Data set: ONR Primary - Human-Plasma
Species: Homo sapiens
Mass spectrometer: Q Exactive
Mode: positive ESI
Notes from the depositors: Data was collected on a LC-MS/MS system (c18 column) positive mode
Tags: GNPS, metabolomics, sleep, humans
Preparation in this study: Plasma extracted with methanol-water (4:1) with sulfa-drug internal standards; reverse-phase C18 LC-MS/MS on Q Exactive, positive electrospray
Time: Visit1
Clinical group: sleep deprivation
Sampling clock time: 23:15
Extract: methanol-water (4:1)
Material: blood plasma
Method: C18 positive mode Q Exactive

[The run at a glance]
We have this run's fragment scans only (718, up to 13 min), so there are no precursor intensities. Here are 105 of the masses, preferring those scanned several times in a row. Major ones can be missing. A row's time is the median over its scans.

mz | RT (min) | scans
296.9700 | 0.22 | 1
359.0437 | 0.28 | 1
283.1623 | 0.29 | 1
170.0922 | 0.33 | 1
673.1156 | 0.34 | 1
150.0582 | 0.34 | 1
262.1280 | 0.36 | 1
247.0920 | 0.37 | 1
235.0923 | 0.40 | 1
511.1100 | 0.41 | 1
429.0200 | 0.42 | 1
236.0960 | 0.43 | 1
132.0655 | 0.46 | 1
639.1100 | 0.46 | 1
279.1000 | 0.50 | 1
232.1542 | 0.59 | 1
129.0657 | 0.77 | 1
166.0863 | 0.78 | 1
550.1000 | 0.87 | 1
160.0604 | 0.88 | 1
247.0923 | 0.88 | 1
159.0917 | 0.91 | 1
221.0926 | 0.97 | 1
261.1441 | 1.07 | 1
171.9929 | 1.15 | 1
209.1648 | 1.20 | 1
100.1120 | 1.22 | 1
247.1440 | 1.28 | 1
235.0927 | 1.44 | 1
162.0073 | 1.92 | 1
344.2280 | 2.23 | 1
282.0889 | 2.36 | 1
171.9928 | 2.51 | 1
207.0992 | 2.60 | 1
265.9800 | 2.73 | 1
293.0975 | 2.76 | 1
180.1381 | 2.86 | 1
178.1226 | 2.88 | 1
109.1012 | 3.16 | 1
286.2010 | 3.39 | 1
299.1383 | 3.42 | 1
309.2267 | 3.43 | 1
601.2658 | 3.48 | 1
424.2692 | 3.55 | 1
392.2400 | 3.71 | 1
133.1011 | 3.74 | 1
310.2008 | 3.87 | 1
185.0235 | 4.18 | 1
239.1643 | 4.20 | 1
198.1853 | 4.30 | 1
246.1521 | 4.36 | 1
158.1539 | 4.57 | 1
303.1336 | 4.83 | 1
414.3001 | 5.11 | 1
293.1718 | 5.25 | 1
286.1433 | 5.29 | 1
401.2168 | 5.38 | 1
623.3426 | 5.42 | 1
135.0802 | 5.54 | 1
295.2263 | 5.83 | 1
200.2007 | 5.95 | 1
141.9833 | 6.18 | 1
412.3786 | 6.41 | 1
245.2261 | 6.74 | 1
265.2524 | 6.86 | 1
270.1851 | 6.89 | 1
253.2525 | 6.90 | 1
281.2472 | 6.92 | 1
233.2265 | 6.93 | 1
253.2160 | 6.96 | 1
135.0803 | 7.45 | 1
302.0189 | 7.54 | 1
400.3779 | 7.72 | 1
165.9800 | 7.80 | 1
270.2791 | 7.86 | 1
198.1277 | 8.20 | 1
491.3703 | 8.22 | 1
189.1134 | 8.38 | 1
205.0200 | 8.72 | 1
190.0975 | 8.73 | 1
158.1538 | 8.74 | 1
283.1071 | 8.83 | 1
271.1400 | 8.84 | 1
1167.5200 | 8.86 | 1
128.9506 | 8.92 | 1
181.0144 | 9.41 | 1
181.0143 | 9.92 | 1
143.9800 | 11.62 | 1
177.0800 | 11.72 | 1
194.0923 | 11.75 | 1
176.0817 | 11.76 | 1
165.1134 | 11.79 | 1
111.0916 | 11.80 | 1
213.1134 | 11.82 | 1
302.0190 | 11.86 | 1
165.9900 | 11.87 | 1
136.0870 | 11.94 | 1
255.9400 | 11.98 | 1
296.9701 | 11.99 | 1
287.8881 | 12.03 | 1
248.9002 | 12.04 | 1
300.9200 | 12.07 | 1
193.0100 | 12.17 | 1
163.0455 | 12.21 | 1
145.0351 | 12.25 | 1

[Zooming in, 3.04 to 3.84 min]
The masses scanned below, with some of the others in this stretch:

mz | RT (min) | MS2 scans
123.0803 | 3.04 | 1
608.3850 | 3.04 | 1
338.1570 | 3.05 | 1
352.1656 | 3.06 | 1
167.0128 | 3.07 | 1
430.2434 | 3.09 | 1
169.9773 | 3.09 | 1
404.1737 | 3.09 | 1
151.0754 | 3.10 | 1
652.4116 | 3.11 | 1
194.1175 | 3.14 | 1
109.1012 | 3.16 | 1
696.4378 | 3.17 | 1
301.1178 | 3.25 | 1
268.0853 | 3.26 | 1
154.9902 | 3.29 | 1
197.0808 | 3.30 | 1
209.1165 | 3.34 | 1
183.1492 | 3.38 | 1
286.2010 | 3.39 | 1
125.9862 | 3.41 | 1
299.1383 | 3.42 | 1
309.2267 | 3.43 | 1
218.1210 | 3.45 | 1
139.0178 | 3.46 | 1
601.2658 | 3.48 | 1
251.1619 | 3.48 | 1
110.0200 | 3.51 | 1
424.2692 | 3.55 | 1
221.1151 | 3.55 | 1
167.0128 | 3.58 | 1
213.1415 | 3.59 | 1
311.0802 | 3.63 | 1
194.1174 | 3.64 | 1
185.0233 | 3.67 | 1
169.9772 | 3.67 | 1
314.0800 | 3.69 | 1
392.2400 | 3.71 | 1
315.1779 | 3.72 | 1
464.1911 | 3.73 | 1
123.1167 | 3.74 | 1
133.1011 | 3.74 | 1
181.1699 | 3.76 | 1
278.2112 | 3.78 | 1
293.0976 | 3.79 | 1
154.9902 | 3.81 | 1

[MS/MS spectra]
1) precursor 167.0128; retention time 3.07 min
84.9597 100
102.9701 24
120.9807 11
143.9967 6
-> Reads as inorganic or metal-containing ion.

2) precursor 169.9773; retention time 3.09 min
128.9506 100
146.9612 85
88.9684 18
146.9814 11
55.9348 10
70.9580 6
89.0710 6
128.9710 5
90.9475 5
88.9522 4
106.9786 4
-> Reads as inorganic or metal-containing ion.

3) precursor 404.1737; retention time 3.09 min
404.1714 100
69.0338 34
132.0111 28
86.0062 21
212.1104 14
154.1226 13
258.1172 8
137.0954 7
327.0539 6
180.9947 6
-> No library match. Candidate ion formulas, none certain: C18H30NO7S+ 0.42. Small ions: 154.1226 C9H16NO+, 69.0338 C4H5O+.

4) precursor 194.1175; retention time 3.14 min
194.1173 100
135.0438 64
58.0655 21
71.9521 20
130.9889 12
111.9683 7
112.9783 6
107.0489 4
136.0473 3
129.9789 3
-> Ion C11H16NO2+, likely [M]+ of C11H16NO2; structure open.
Candidates for C11H16NO2 [M]+, with the chance of each: (4-carboxyphenyl)methyl-trimethylazanium, C[N+](C)(C)Cc1ccc(C(=O)O)cc1 48%; (3-carboxyphenyl)methyl-trimethylazanium, C[N+](C)(C)Cc1cccc(C(=O)O)c1 3%; something else 49%
Peak assignments: 194.1173: C11H16NO2+ (precursor); 135.0438: C8H7O2+; 107.0489: C7H7O+; 58.0655: C3H8N+

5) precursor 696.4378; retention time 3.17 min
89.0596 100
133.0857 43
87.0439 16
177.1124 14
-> [M+NH4]+ of C30H62O16, probably HO-PEG15-OH, OCCOCCOCCOCCOCCOCCOCCOCCOCCOCCOCCOCCOCCOCCOCCO.
Candidates for C30H62O16 [M+NH4]+, with the chance of each: HO-PEG15-OH, OCCOCCOCCOCCOCCOCCOCCOCCOCCOCCOCCOCCOCCOCCOCCO 88%; something else 12%
Peak assignments: 177.1124: C8H17O4+; 133.0857: C6H13O3+; 89.0596: C4H9O2+; 87.0439: C4H7O2+

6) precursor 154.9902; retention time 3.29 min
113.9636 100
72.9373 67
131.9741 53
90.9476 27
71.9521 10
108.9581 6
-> Reads as inorganic or metal-containing ion.

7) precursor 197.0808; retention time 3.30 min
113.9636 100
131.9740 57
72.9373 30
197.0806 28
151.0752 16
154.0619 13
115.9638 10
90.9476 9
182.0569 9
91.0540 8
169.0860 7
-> Ion C10H13O4+, likely [M+H]+ of C10H12O4; structure open. Some main peaks are unassigned, so the spectrum may be mixed.

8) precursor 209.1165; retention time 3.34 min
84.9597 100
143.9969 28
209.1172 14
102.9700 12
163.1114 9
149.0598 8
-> The ion is C12H17O3+. A better scan would help confirm this. Some main peaks are unassigned, so the spectrum may be mixed.

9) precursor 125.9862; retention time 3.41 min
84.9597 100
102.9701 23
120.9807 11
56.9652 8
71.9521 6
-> Reads as calcium adduct ion (CaC3H4NO2+).

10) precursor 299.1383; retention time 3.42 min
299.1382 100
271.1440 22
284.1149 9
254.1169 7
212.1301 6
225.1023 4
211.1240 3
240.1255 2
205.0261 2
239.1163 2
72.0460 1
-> Ion C17H19N2O3+, likely [M+H]+ of C17H18N2O3; structure open. A better scan would help confirm this.
Candidates for C17H18N2O3 [M+H]+, with the chance of each: COC(=O)C1CCC2CCC(c3ccc(C#N)cc3)C(=O)N21 10%; COC(=O)Cc1ccc(-n2nc(C)c3c2CCCC3=O)cc1 6%; methyl 1-(8-formylquinolin-7-yl)piperidine-2-carboxylate, COC(=O)C1CCCCN1c1ccc2cccnc2c1C=O 4%; COC(=O)C(C)NC(=O)c1cc(C2CC2)nc2ccccc12 4%; something else 76%
Peak assignments: 299.1382: C17H19N2O3+ (precursor); 284.1149: C16H16N2O3+•; 271.1440: C16H19N2O2+; 254.1169: C16H16NO2+; 240.1255: C15H16N2O+•; 225.1023: C14H13N2O+; 212.1301: C14H16N2+•

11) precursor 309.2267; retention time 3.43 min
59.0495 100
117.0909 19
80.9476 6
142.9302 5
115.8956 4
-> [M+H]+ of C15H32O6; best candidate, uncertain: PPG (5), CC(O)COC(C)COC(C)COC(C)COC(C)CO. Likely class: Organooxygen compounds.
Candidates for C15H32O6 [M+H]+, with the chance of each: PPG (5), CC(O)COC(C)COC(C)COC(C)COC(C)CO 65%; CC(O)COCC(C)OC(C)COCC(C)OC(C)CO 5%; something else 30%
Peak assignments: 117.0909: C6H13O2+; 59.0495: C3H7O+

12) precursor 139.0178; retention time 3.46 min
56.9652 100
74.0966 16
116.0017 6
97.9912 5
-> Reads as inorganic or metal-containing ion.

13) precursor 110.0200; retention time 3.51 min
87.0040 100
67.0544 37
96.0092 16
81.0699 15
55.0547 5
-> Reads as inorganic or metal-containing ion. A better scan would help confirm this.

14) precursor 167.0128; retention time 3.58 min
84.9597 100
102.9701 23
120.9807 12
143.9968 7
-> Reads as inorganic or metal-containing ion.

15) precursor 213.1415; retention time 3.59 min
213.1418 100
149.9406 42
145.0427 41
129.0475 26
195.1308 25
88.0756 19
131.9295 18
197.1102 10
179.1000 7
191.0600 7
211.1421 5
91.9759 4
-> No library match. No confident formula. Losses from the precursor: H2O to 195.1308.

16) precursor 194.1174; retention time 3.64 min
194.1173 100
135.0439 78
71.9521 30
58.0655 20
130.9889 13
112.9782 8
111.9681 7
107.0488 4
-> Ion C11H16NO2+, likely [M]+ of C11H16NO2; structure open.
Candidates for C11H16NO2 [M]+, with the chance of each: (4-carboxyphenyl)methyl-trimethylazanium, C[N+](C)(C)Cc1ccc(C(=O)O)cc1 48%; (3-carboxyphenyl)methyl-trimethylazanium, C[N+](C)(C)Cc1cccc(C(=O)O)c1 3%; something else 49%
Peak assignments: 194.1173: C11H16NO2+ (precursor); 135.0439: C8H7O2+; 107.0488: C7H7O+; 58.0655: C3H8N+

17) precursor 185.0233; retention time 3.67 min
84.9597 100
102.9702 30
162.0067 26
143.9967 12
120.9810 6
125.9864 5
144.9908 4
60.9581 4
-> Reads as calcium adduct ion (CaC5H9N2O3+).

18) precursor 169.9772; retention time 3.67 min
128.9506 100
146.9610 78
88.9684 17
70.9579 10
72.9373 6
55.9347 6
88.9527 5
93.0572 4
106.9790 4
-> Reads as inorganic or metal-containing ion.

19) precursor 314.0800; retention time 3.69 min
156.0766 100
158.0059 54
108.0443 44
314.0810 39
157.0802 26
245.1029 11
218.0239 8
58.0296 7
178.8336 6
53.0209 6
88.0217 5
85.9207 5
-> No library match. Candidate ion formulas, none certain: C12H16N3O5S+ 0.75. If right, neutral C12H15N3O5S, [M+H]+. Under C12H16N3O5S+: assigned product ions: 156.0766 C6H10N3O2+, 108.0443 C6H6NO+, 88.0217 C3H6NS+, 58.0296 C2H4NO+.

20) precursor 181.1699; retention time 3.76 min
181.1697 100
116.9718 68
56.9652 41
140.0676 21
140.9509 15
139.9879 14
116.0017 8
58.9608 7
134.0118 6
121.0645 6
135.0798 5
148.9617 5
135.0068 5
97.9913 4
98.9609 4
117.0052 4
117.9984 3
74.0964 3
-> The ion is C11H21N2+. Another ion of the same compound would help confirm this. Some main peaks are unassigned, so the spectrum may be mixed.

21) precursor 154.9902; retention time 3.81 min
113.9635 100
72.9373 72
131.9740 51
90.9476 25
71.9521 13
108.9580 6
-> Reads as inorganic or metal-containing ion.

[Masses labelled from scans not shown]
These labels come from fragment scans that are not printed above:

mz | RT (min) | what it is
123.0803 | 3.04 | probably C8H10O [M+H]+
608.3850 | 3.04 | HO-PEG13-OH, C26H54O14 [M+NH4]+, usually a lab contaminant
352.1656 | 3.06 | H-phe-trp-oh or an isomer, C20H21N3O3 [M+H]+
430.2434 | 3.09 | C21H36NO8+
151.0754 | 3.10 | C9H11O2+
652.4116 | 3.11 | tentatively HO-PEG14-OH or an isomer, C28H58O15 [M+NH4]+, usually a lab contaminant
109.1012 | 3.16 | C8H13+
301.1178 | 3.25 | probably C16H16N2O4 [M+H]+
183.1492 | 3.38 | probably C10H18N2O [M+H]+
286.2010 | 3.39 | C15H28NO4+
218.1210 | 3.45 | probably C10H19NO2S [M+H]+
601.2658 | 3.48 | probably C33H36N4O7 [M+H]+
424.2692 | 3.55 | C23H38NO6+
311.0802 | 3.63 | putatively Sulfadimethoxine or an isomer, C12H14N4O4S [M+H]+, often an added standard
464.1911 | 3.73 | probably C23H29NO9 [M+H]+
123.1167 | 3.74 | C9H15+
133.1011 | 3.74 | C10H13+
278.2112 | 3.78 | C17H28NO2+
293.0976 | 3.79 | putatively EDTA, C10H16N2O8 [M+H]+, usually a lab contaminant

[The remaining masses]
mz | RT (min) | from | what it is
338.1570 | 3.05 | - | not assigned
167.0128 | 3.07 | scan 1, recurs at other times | probably an inorganic or metal-containing ion (perhaps background, or a peak's tail)
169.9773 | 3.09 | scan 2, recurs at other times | probably an inorganic or metal-containing ion (perhaps background, or a peak's tail)
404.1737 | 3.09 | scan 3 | not assigned
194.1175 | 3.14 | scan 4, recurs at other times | probably C11H16NO2 [M]+ (perhaps background, or a peak's tail)
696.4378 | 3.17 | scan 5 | likely HO-PEG15-OH, C30H62O16 [M+NH4]+, usually a lab contaminant
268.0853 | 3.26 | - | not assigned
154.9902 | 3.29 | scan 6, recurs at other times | probably an inorganic or metal-containing ion (perhaps background, or a peak's tail)
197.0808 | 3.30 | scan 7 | probably C10H12O4 [M+H]+ (the spectrum may be mixed)
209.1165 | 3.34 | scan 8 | probably C12H17O3+ (the spectrum may be mixed)
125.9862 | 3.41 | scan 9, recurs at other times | probably a calcium adduct ion (perhaps background, or a peak's tail)
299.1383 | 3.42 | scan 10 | probably C17H18N2O3 [M+H]+
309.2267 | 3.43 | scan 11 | tentatively PPG (5), C15H32O6 [M+H]+, usually a lab contaminant
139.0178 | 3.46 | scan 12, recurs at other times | probably an inorganic or metal-containing ion (perhaps background, or a peak's tail)
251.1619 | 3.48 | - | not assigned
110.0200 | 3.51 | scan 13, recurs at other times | probably an inorganic or metal-containing ion (perhaps background, or a peak's tail)
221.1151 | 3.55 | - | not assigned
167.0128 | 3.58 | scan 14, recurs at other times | probably an inorganic or metal-containing ion (perhaps background, or a peak's tail)
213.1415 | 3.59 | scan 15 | not assigned
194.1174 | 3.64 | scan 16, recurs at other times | probably C11H16NO2 [M]+ (perhaps background, or a peak's tail)
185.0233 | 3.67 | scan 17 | probably a calcium adduct ion
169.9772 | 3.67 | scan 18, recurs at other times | probably an inorganic or metal-containing ion (perhaps background, or a peak's tail)
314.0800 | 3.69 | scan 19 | not assigned
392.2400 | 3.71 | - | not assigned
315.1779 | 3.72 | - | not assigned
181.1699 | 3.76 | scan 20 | probably C11H21N2+ (the spectrum may be mixed)
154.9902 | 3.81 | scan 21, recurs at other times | probably an inorganic or metal-containing ion (perhaps background, or a peak's tail)